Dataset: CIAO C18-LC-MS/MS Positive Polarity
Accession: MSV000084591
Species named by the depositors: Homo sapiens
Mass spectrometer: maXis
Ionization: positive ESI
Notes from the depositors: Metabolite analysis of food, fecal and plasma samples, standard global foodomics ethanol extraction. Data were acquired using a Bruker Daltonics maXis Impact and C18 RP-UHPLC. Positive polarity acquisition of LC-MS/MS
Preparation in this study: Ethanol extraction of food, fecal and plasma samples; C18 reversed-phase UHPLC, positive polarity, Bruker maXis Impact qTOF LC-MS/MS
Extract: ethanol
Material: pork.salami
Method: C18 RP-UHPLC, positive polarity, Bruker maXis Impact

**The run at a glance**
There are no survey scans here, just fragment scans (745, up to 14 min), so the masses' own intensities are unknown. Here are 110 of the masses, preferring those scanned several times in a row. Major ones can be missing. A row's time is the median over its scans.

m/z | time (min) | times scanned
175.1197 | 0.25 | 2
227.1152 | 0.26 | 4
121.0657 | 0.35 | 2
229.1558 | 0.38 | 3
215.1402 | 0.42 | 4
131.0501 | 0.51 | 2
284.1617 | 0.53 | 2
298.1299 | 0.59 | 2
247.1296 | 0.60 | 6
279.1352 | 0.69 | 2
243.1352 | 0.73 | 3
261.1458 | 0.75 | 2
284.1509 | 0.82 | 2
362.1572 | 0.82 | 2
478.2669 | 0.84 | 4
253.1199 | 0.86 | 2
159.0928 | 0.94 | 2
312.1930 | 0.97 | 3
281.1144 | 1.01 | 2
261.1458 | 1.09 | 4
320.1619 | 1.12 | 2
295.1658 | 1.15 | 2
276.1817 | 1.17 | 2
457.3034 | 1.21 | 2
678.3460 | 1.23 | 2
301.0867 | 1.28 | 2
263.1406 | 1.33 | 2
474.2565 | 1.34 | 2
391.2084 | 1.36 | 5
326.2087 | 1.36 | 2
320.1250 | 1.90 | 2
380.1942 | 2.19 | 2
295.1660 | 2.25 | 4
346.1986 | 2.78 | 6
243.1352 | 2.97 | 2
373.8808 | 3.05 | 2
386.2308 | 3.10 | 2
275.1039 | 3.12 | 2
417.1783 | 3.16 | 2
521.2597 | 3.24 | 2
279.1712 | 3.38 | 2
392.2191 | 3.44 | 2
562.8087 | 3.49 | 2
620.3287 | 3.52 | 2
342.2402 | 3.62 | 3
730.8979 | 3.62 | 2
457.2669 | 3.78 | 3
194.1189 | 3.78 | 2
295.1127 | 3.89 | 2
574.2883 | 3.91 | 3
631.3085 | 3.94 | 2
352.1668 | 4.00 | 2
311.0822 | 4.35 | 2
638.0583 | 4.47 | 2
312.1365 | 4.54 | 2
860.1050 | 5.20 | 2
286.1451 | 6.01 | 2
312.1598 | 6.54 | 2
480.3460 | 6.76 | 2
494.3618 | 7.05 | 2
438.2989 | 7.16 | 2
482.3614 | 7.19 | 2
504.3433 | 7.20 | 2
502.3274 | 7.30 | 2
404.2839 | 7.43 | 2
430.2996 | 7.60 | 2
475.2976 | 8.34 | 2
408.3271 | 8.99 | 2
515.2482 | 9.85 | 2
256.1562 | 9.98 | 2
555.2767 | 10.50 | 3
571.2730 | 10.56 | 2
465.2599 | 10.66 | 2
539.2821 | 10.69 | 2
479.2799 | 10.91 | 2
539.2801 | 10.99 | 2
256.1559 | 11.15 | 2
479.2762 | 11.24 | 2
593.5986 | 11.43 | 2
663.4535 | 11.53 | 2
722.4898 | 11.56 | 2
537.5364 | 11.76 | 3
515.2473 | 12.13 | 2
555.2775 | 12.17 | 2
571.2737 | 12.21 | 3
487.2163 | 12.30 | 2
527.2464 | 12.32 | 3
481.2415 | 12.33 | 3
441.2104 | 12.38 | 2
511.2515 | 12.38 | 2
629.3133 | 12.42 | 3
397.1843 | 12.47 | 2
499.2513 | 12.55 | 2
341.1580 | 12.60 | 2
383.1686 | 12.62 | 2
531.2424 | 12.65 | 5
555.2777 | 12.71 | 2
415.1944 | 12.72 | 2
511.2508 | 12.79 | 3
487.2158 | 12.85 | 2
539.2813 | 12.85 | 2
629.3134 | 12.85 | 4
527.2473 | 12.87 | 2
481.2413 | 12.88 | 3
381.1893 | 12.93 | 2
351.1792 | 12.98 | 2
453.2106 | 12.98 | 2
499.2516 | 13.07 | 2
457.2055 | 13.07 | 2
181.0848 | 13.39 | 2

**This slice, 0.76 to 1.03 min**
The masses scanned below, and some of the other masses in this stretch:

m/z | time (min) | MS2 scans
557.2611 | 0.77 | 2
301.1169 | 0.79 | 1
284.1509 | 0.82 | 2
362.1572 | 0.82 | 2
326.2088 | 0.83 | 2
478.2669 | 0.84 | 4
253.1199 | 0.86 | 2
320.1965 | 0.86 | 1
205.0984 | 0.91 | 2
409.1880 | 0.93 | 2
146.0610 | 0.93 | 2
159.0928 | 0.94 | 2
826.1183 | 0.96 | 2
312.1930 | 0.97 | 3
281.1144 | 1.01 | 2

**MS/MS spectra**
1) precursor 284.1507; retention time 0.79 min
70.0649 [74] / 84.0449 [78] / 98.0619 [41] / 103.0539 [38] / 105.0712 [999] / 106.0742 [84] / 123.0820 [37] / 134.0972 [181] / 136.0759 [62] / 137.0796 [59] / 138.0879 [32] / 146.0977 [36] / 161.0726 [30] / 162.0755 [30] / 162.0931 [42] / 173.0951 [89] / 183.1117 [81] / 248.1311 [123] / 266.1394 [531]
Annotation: C14H22NO5+; most likely C14H21NO5 as [M+H]+. No structure assigned. Confidence 0.95.
Assigned peaks:
  266.1394 C14H20NO4+ loss of H2O
  248.1311 C14H18NO3+ loss of 2 H2O
  162.0931 C10H12NO+
  136.0759 C8H10NO+
  134.0972 C9H12N+
  105.0712 C8H9+
  98.0619 C5H8NO+
  84.0449 C4H6NO+
  70.0649 C4H8N+

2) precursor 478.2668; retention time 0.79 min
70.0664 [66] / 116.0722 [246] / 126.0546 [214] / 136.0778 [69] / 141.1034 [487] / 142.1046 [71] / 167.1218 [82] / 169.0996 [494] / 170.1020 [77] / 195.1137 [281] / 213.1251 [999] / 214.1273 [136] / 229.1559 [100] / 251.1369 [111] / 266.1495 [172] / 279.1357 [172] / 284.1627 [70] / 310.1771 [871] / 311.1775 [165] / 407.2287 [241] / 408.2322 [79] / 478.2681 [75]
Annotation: [M+H]+ of C23H35N5O6; probably CC(N)C(=O)N1CCCC1C(=O)N1CCCC1C(=O)N1CCCC1C(=O)N1CCCC1C(=O)O or a near isomer. Confidence 0.72.
Assigned peaks:
  478.2681 C23H36N5O6+ (precursor)
  311.1775 C19H23N2O2+
  310.1771 C15H24N3O4+
  284.1627 C13H22N3O4+
  279.1357 C14H19N2O4+
  251.1369 C8H19N4O5+
  229.1559 C11H21N2O3+
  213.1251 C10H17N2O3+
  195.1137 C10H15N2O2+
  169.0996 C8H13N2O2+
  141.1034 C7H13N2O+
  136.0778 C8H10NO+
  126.0546 C4H6N4O+•
  116.0722 C5H10NO2+
  70.0664 C4H8N+

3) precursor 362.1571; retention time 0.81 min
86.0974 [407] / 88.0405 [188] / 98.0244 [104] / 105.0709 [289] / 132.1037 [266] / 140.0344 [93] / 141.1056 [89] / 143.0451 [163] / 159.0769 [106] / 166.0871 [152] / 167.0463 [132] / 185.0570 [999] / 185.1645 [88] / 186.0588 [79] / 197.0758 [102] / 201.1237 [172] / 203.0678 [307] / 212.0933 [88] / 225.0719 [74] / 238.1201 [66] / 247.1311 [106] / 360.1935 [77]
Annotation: C14H24N3O8+; most likely C14H23N3O8 as [M+H]+. No structure assigned. Confidence 0.94.
Candidates for C14H23N3O8 [M+H]+, with the chance of each:
  0.20 Asp-Asp-Leu, CC(C)CC(NC(=O)C(CC(=O)O)NC(=O)C(N)CC(=O)O)C(=O)O
  0.07 Asp-Asp-Ile, CCC(C)C(NC(=O)C(CC(=O)O)NC(=O)C(N)CC(=O)O)C(=O)O
  0.73 none of these
Assigned peaks:
  247.1311 C10H19N2O5+
  238.1201 C11H16N3O3+
  225.0719 C6H13N2O7+
  212.0933 C10H14NO4+
  203.0678 C7H11N2O5+
  201.1237 C9H17N2O3+
  185.0570 C7H9N2O4+
  167.0463 C7H7N2O3+
  166.0871 C9H12NO2+
  159.0769 C6H11N2O3+
  143.0451 C5H7N2O3+
  140.0344 C6H6NO3+
  132.1037 C6H14NO2+
  105.0709 C8H9+
  98.0244 C4H4NO2+
  88.0405 C3H6NO2+
  86.0974 C5H12N+

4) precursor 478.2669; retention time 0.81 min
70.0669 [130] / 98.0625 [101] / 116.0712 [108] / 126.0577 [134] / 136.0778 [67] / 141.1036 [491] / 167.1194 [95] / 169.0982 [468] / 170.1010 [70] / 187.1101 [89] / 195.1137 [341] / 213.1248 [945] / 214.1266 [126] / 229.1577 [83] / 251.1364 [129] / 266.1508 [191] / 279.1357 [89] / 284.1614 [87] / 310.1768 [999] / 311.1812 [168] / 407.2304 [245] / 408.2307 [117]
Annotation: [M+H]+ of C23H35N5O6; probably CC(N)C(=O)N1CCCC1C(=O)N1CCCC1C(=O)N1CCCC1C(=O)N1CCCC1C(=O)O or a near isomer. Confidence 0.73.
Assigned peaks:
  408.2307 C21H32N2O6+•
  407.2304 C20H31N4O5+ loss of C3H5NO
  284.1614 C13H22N3O4+
  279.1357 C14H19N2O4+
  266.1508 C13H20N3O3+
  251.1364 C8H19N4O5+
  229.1577 C11H21N2O3+
  213.1248 C10H17N2O3+
  195.1137 C10H15N2O2+
  187.1101 C8H15N2O3+
  169.0982 C8H13N2O2+
  167.1194 C9H15N2O+
  141.1036 C7H13N2O+
  136.0778 C8H10NO+
  116.0712 C5H10NO2+

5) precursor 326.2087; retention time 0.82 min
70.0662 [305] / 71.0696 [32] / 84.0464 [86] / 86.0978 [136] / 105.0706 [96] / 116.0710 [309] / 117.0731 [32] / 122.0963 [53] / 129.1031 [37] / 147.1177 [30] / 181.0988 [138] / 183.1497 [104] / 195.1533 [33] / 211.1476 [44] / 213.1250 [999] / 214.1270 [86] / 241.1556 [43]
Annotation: [M+H]+ of C16H27N3O4; a weak lead is Ile-Pro-Pro, CCC(C)C(N)C(=O)N1CCCC1C(=O)N1CCCC1C(=O)O or something close to it. Confidence 0.52. Likely class: Polypeptides.
Candidates for C16H27N3O4 [M+H]+, with the chance of each:
  0.17 Ile-Pro-Pro, CCC(C)C(N)C(=O)N1CCCC1C(=O)N1CCCC1C(=O)O
  0.17 Leu-Pro-Pro, CC(C)CC(N)C(=O)N1CCCC1C(=O)N1CCCC1C(=O)O
  0.66 none of these
Assigned peaks:
  241.1556 C12H21N2O3+ loss of C4H7NO
  213.1250 C10H17N2O3+
  183.1497 C10H19N2O+
  181.0988 C9H13N2O2+
  122.0963 C8H12N+
  116.0710 C5H10NO2+
  105.0706 C8H9+
  86.0978 C5H12N+
  70.0662 C4H8N+

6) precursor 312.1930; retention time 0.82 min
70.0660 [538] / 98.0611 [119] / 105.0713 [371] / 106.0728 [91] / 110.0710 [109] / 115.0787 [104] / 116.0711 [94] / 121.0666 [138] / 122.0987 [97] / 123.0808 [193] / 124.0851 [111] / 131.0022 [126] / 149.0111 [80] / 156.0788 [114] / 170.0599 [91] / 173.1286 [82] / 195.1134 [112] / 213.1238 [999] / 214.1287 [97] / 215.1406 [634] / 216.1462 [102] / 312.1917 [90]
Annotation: [M+H]+ of C15H25N3O4; probably Val-pro-pro, CC(C)C(N)C(=O)N1CCCC1C(=O)N1CCCC1C(=O)O or a near isomer. Confidence 0.76.
Candidates for C15H25N3O4 [M+H]+, with the chance of each:
  0.47 Val-pro-pro, CC(C)C(N)C(=O)N1CCCC1C(=O)N1CCCC1C(=O)O
  0.06 Pro-Pro-Val, CC(C)C(NC(=O)C1CCCN1C(=O)C1CCCN1)C(=O)O
  0.04 Pro-Val-Pro, CC(C)C(NC(=O)C1CCCN1)C(=O)N1CCCC1C(=O)O
  0.43 none of these
Assigned peaks:
  312.1917 C15H26N3O4+ (precursor)
  215.1406 C10H19N2O3+ loss of C5H7NO
  213.1238 C10H17N2O3+ loss of C5H9NO
  195.1134 C10H15N2O2+
  173.1286 C8H17N2O2+
  156.0788 C6H10N3O2+
  123.0808 C8H11O+
  121.0666 C8H9O+
  116.0711 C5H10NO2+
  110.0710 C5H8N3+
  105.0713 C8H9+
  98.0611 C5H8NO+
  70.0660 C4H8N+

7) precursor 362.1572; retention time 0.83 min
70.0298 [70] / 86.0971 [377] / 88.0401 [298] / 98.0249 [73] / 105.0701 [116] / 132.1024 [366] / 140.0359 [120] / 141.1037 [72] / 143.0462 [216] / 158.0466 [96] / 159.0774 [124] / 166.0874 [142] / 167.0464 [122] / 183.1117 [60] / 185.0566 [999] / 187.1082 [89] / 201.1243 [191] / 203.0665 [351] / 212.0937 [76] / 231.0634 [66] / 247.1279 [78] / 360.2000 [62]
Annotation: C14H24N3O8+; most likely C14H23N3O8 as [M+H]+. No structure assigned. Confidence 0.95.
Candidates for C14H23N3O8 [M+H]+, with the chance of each:
  0.21 Asp-Asp-Leu, CC(C)CC(NC(=O)C(CC(=O)O)NC(=O)C(N)CC(=O)O)C(=O)O
  0.07 Asp-Asp-Ile, CCC(C)C(NC(=O)C(CC(=O)O)NC(=O)C(N)CC(=O)O)C(=O)O
  0.72 none of these
Assigned peaks:
  231.0634 C8H11N2O6+
  212.0937 C10H14NO4+
  203.0665 C7H11N2O5+
  201.1243 C9H17N2O3+
  187.1082 C8H15N2O3+
  185.0566 C7H9N2O4+
  167.0464 C7H7N2O3+
  166.0874 C9H12NO2+
  159.0774 C6H11N2O3+
  158.0466 C6H8NO4+
  143.0462 C5H7N2O3+
  141.1037 C7H13N2O+
  140.0359 C6H6NO3+
  132.1024 C6H14NO2+
  105.0701 C8H9+
  98.0249 C4H4NO2+
  88.0401 C3H6NO2+
  86.0971 C5H12N+
  70.0298 C3H4NO+

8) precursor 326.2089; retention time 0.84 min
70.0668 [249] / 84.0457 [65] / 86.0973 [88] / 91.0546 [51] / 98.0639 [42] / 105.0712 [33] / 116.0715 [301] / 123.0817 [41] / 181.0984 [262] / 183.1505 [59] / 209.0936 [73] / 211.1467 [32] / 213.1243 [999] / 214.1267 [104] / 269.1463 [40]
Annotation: [M+H]+ of C16H27N3O4; a weak lead is Ile-Pro-Pro, CCC(C)C(N)C(=O)N1CCCC1C(=O)N1CCCC1C(=O)O or something close to it. Confidence 0.52. Likely class: Polypeptides.
Candidates for C16H27N3O4 [M+H]+, with the chance of each:
  0.17 Ile-Pro-Pro, CCC(C)C(N)C(=O)N1CCCC1C(=O)N1CCCC1C(=O)O
  0.17 Leu-Pro-Pro, CC(C)CC(N)C(=O)N1CCCC1C(=O)N1CCCC1C(=O)O
  0.66 none of these
Assigned peaks:
  213.1243 C10H17N2O3+
  209.0936 C10H13N2O3+
  183.1505 C10H19N2O+
  181.0984 C9H13N2O2+
  123.0817 C8H11O+
  116.0715 C5H10NO2+
  91.0546 C7H7+
  86.0973 C5H12N+
  84.0457 C4H6NO+
  70.0668 C4H8N+

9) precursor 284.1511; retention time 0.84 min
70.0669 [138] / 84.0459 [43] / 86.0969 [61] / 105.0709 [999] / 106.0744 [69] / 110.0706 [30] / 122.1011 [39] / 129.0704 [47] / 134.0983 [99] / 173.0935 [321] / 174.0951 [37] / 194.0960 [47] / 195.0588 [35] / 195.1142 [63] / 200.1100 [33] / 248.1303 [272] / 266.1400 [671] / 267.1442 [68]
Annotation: C14H22NO5+; most likely C14H21NO5 as [M+H]+. No structure assigned. Confidence 0.94.
Assigned peaks:
  266.1400 C14H20NO4+ loss of H2O
  248.1303 C14H18NO3+ loss of 2 H2O
  134.0983 C9H12N+
  129.0704 C10H9+
  105.0709 C8H9+
  86.0969 C5H12N+
  84.0459 C4H6NO+

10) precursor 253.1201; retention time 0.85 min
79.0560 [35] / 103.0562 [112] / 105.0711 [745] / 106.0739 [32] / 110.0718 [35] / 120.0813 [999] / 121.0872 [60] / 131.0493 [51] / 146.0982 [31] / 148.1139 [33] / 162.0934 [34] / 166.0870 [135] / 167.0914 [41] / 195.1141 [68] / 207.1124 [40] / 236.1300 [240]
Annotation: C12H17N2O4+; most likely C12H16N2O4 as [M+H]+. No structure assigned. Confidence 0.82.
Assigned peaks:
  195.1141 C10H15N2O2+ loss of C2H2O2
  166.0870 C9H12NO2+ loss of C3H5NO2
  131.0493 C9H7O+
  120.0813 C8H10N+
  105.0711 C8H9+
  103.0562 C8H7+

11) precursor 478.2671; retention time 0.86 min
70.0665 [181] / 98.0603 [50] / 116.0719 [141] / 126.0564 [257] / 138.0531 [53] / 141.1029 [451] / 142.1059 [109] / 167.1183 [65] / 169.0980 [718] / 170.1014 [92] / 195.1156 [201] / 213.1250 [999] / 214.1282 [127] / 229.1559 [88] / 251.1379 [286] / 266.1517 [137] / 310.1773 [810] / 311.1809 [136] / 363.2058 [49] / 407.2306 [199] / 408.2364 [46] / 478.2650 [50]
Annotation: [M+H]+ of C23H35N5O6; probably CC(N)C(=O)N1CCCC1C(=O)N1CCCC1C(=O)N1CCCC1C(=O)N1CCCC1C(=O)O or a near isomer. Confidence 0.73.
Assigned peaks:
  478.2650 C23H36N5O6+ (precursor)
  407.2306 C20H31N4O5+ loss of C3H5NO
  363.2058 C18H27N4O4+
  310.1773 C15H24N3O4+
  266.1517 C13H20N3O3+
  251.1379 C8H19N4O5+
  229.1559 C11H21N2O3+
  213.1250 C10H17N2O3+
  195.1156 C10H15N2O2+
  169.0980 C8H13N2O2+
  167.1183 C9H15N2O+
  141.1029 C7H13N2O+
  126.0564 C6H8NO2+
  116.0719 C5H10NO2+
  98.0603 C5H8NO+
  70.0665 C4H8N+

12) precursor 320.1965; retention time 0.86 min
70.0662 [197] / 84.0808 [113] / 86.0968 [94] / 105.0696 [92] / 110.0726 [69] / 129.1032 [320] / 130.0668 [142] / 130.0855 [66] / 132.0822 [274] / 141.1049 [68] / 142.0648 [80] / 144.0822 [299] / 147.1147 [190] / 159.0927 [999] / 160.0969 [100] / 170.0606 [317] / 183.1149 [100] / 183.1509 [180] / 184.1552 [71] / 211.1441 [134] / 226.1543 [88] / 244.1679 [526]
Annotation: Small ions: 159.0927 C10H11N2+, 144.0822 C10H10N+, 132.0822 C9H10N+, 130.0668 C9H8N+, 86.0968 C5H12N+, 84.0808 C5H10N+, 70.0662 C4H8N+.

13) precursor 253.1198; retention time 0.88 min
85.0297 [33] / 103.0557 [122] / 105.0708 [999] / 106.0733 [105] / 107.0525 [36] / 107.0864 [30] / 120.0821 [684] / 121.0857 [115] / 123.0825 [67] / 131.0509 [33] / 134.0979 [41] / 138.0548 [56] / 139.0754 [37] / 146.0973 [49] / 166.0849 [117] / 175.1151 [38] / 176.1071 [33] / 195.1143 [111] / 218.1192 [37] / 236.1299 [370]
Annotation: C12H17N2O4+; most likely C12H16N2O4 as [M+H]+. No structure assigned. Confidence 0.81.
Assigned peaks:
  195.1143 C10H15N2O2+ loss of C2H2O2
  146.0973 C10H12N+
  134.0979 C9H12N+
  123.0825 C8H11O+
  120.0821 C8H10N+
  105.0708 C8H9+
  103.0557 C8H7+

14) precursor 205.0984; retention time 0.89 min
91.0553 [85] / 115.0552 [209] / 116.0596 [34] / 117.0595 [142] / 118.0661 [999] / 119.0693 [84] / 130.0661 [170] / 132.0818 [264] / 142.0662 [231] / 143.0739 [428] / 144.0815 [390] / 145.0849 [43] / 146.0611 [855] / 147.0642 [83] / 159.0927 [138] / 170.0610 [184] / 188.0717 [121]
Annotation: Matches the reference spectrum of Tryptophan. Formula C11H12N2O2, ion [M+H]+, structure NC(Cc1c[nH]c2ccccc12)C(=O)O. No standard was run, so an isomer is possible.
Assigned peaks:
  188.0717 C11H10NO2+ loss of NH3
  170.0610 C11H8NO+ loss of H2O + NH3
  159.0927 C10H11N2+ tryptophan immonium
  146.0611 C9H8NO+ loss of C2H5NO
  144.0815 C10H10N+ loss of CH3NO2
  143.0739 C10H9N+•
  142.0662 C10H8N+ loss of CH5NO2
  132.0818 C9H10N+ loss of C2H3NO2
  130.0661 C9H8N+ indolylmethyl (quinolinium)
  118.0661 C8H8N+ loss of C3H5NO2
  115.0552 C9H7+ loss of C2H6N2O2
  91.0553 C7H7+

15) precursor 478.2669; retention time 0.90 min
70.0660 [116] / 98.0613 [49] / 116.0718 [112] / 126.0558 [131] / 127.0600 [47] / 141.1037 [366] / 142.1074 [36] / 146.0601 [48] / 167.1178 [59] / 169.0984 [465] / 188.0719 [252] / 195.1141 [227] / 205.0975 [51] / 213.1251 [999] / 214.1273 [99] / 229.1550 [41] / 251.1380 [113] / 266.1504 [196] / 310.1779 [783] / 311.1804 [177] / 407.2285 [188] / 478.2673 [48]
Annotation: [M+H]+ of C23H35N5O6; probably CC(N)C(=O)N1CCCC1C(=O)N1CCCC1C(=O)N1CCCC1C(=O)N1CCCC1C(=O)O or a near isomer. Confidence 0.73. Likely class: Polypeptides.
Assigned peaks:
  478.2673 C23H36N5O6+ (precursor)
  310.1779 C15H24N3O4+
  266.1504 C13H20N3O3+
  251.1380 C8H19N4O5+
  213.1251 C10H17N2O3+
  195.1141 C10H15N2O2+
  188.0719 C11H10NO2+
  169.0984 C8H13N2O2+
  141.1037 C7H13N2O+
  126.0558 C6H8NO2+
  116.0718 C5H10NO2+
  98.0613 C5H8NO+
  70.0660 C4H8N+

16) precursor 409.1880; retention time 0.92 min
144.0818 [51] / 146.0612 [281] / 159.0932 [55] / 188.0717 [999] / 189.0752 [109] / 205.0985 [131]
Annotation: Ion formula C22H25N4O4+; adduct and structure open. Confidence 0.99.
Assigned peaks:
  205.0985 C11H13N2O2+
  188.0717 C11H10NO2+
  159.0932 C10H11N2+
  146.0612 C9H8NO+
  144.0818 C10H10N+

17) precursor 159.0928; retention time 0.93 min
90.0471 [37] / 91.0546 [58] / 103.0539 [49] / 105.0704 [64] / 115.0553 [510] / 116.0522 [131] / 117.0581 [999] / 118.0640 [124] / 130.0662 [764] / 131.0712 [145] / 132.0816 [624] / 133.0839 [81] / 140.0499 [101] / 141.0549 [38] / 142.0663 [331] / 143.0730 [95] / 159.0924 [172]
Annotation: C10H11N2+; most likely C10H10N2 as [M+H]+. No structure assigned. Confidence 0.94.
Candidates for C10H10N2 [M+H]+, with the chance of each:
  0.39 1,2,3,4-tetrahydropyrrolo[2,3-b]indole, c1ccc2c3c([nH]c2c1)NCC3
  0.10 3-(aziridin-2-yl)-1H-indole, c1ccc2c(C3CN3)c[nH]c2c1
  0.06 2-(1H-indol-3-yl)ethanimine, N=CCc1c[nH]c2ccccc12
  0.45 none of these
Assigned peaks:
  159.0924 C10H11N2+ (precursor)
  142.0663 C10H8N+ loss of NH3
  132.0816 C9H10N+ loss of HCN
  130.0662 C9H8N+ loss of CH3N
  117.0581 C8H7N+•
  115.0553 C9H7+ loss of CH4N2
  105.0704 C8H9+ loss of C2H2N2
  103.0539 C8H7+ loss of C2H4N2
  91.0546 C7H7+ loss of C3H4N2

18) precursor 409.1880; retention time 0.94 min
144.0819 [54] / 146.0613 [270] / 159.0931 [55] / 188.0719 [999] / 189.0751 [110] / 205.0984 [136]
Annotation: Ion formula C22H25N4O4+; adduct and structure open. Confidence 0.99.
Assigned peaks:
  205.0984 C11H13N2O2+
  188.0719 C11H10NO2+
  159.0931 C10H11N2+
  146.0613 C9H8NO+
  144.0819 C10H10N+

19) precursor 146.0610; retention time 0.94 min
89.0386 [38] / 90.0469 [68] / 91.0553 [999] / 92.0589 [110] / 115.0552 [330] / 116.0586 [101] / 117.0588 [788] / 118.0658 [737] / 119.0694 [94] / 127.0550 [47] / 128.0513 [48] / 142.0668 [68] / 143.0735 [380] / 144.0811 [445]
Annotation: Ion formula C9H8NO+; adduct and structure open. May be an in-source fragment. Confidence 1.00.
Assigned peaks:
  128.0513 C9H6N+ loss of H2O
  118.0658 C8H8N+ loss of CO
  117.0588 C8H7N+•
  91.0553 C7H7+ loss of C2HNO

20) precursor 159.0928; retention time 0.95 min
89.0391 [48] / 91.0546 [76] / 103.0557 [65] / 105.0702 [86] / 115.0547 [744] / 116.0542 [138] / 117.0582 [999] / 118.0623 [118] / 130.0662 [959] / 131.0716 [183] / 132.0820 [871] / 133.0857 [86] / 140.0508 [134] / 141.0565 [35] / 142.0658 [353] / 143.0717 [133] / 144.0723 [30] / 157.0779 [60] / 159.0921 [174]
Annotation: C10H11N2+; most likely C10H10N2 as [M+H]+. No structure assigned. Confidence 0.94.
Candidates for C10H10N2 [M+H]+, with the chance of each:
  0.39 1,2,3,4-tetrahydropyrrolo[2,3-b]indole, c1ccc2c3c([nH]c2c1)NCC3
  0.10 3-(aziridin-2-yl)-1H-indole, c1ccc2c(C3CN3)c[nH]c2c1
  0.06 2-(1H-indol-3-yl)ethanimine, N=CCc1c[nH]c2ccccc12
  0.45 none of these
Assigned peaks:
  159.0921 C10H11N2+ (precursor)
  142.0658 C10H8N+ loss of NH3
  132.0820 C9H10N+ loss of HCN
  130.0662 C9H8N+ loss of CH3N
  117.0582 C8H7N+•
  115.0547 C9H7+ loss of CH4N2
  105.0702 C8H9+ loss of C2H2N2
  103.0557 C8H7+ loss of C2H4N2
  91.0546 C7H7+ loss of C3H4N2
  89.0391 C7H5+ loss of C3H6N2

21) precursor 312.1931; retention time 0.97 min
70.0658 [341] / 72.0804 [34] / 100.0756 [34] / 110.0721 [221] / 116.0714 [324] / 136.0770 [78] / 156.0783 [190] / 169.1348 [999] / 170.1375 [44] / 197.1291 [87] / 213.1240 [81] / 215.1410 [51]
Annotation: C15H26N3O4+; most likely C15H25N3O4 as [M+H]+. No structure assigned. Confidence 0.97.
Candidates for C15H25N3O4 [M+H]+, with the chance of each:
  0.07 Val-pro-pro, CC(C)C(N)C(=O)N1CCCC1C(=O)N1CCCC1C(=O)O
  0.05 Pro-Val-Pro, CC(C)C(NC(=O)C1CCCN1)C(=O)N1CCCC1C(=O)O
  0.88 none of these
Assigned peaks:
  215.1410 C10H19N2O3+ loss of C5H7NO
  213.1240 C10H17N2O3+ loss of C5H9NO
  197.1291 C10H17N2O2+
  169.1348 C9H17N2O+
  156.0783 C6H10N3O2+
  136.0770 C8H10NO+
  116.0714 C5H10NO2+
  110.0721 C5H8N3+
  70.0658 C4H8N+

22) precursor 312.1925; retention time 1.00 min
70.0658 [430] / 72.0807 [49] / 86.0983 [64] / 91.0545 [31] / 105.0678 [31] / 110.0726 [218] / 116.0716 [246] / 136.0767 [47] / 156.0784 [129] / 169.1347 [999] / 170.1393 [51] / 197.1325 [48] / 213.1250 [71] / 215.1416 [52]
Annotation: [M+H]+ of C15H25N3O4; a weak lead is Val-pro-pro, CC(C)C(N)C(=O)N1CCCC1C(=O)N1CCCC1C(=O)O or something close to it. Confidence 0.50.
Candidates for C15H25N3O4 [M+H]+, with the chance of each:
  0.07 Val-pro-pro, CC(C)C(N)C(=O)N1CCCC1C(=O)N1CCCC1C(=O)O
  0.05 Pro-Val-Pro, CC(C)C(NC(=O)C1CCCN1)C(=O)N1CCCC1C(=O)O
  0.88 none of these
Assigned peaks:
  215.1416 C10H19N2O3+ loss of C5H7NO
  213.1250 C10H17N2O3+ loss of C5H9NO
  169.1347 C9H17N2O+
  156.0784 C6H10N3O2+
  136.0767 C8H10NO+
  116.0716 C5H10NO2+
  110.0726 C5H8N3+
  86.0983 C5H12N+
  72.0807 C4H10N+
  70.0658 C4H8N+

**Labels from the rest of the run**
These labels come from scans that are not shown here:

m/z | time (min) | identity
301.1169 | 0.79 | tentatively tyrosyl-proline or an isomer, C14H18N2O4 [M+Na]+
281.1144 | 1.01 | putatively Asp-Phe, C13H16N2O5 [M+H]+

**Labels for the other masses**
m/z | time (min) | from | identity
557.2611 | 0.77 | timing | probably [2M+H]+ of the molecule that gives 301.1169 (tentatively tyrosyl-proline or an isomer)
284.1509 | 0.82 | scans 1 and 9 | probably C14H21NO5 [M+H]+
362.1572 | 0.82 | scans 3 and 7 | probably C14H23N3O8 [M+H]+
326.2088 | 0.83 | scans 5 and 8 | tentatively Ile-Pro-Pro or an isomer, C16H27N3O4 [M+H]+
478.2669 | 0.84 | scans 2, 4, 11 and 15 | likely CC(N)C(=O)N1CCCC1C(=O)N1CCCC1C(=O)N1CCCC1C(=O)N1CCCC1C(=O)O or an isomer, C23H35N5O6 [M+H]+
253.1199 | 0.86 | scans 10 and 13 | probably C12H16N2O4 [M+H]+
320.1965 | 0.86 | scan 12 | unknown
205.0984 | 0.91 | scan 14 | putatively Tryptophan, C11H12N2O2 [M+H]+
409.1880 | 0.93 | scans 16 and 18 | C22H25N4O4+
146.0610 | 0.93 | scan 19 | C9H8NO+
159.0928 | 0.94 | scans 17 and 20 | probably C10H10N2 [M+H]+
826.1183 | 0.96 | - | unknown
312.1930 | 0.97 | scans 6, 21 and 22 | likely Val-pro-pro or an isomer, C15H25N3O4 [M+H]+

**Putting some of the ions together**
- At 0.79 min, 2 masses probably come from one molecule, tentatively tyrosyl-proline or an isomer (C14H18N2O4): 301.1169 [M+Na]+ and 557.2611 [2M+H]+.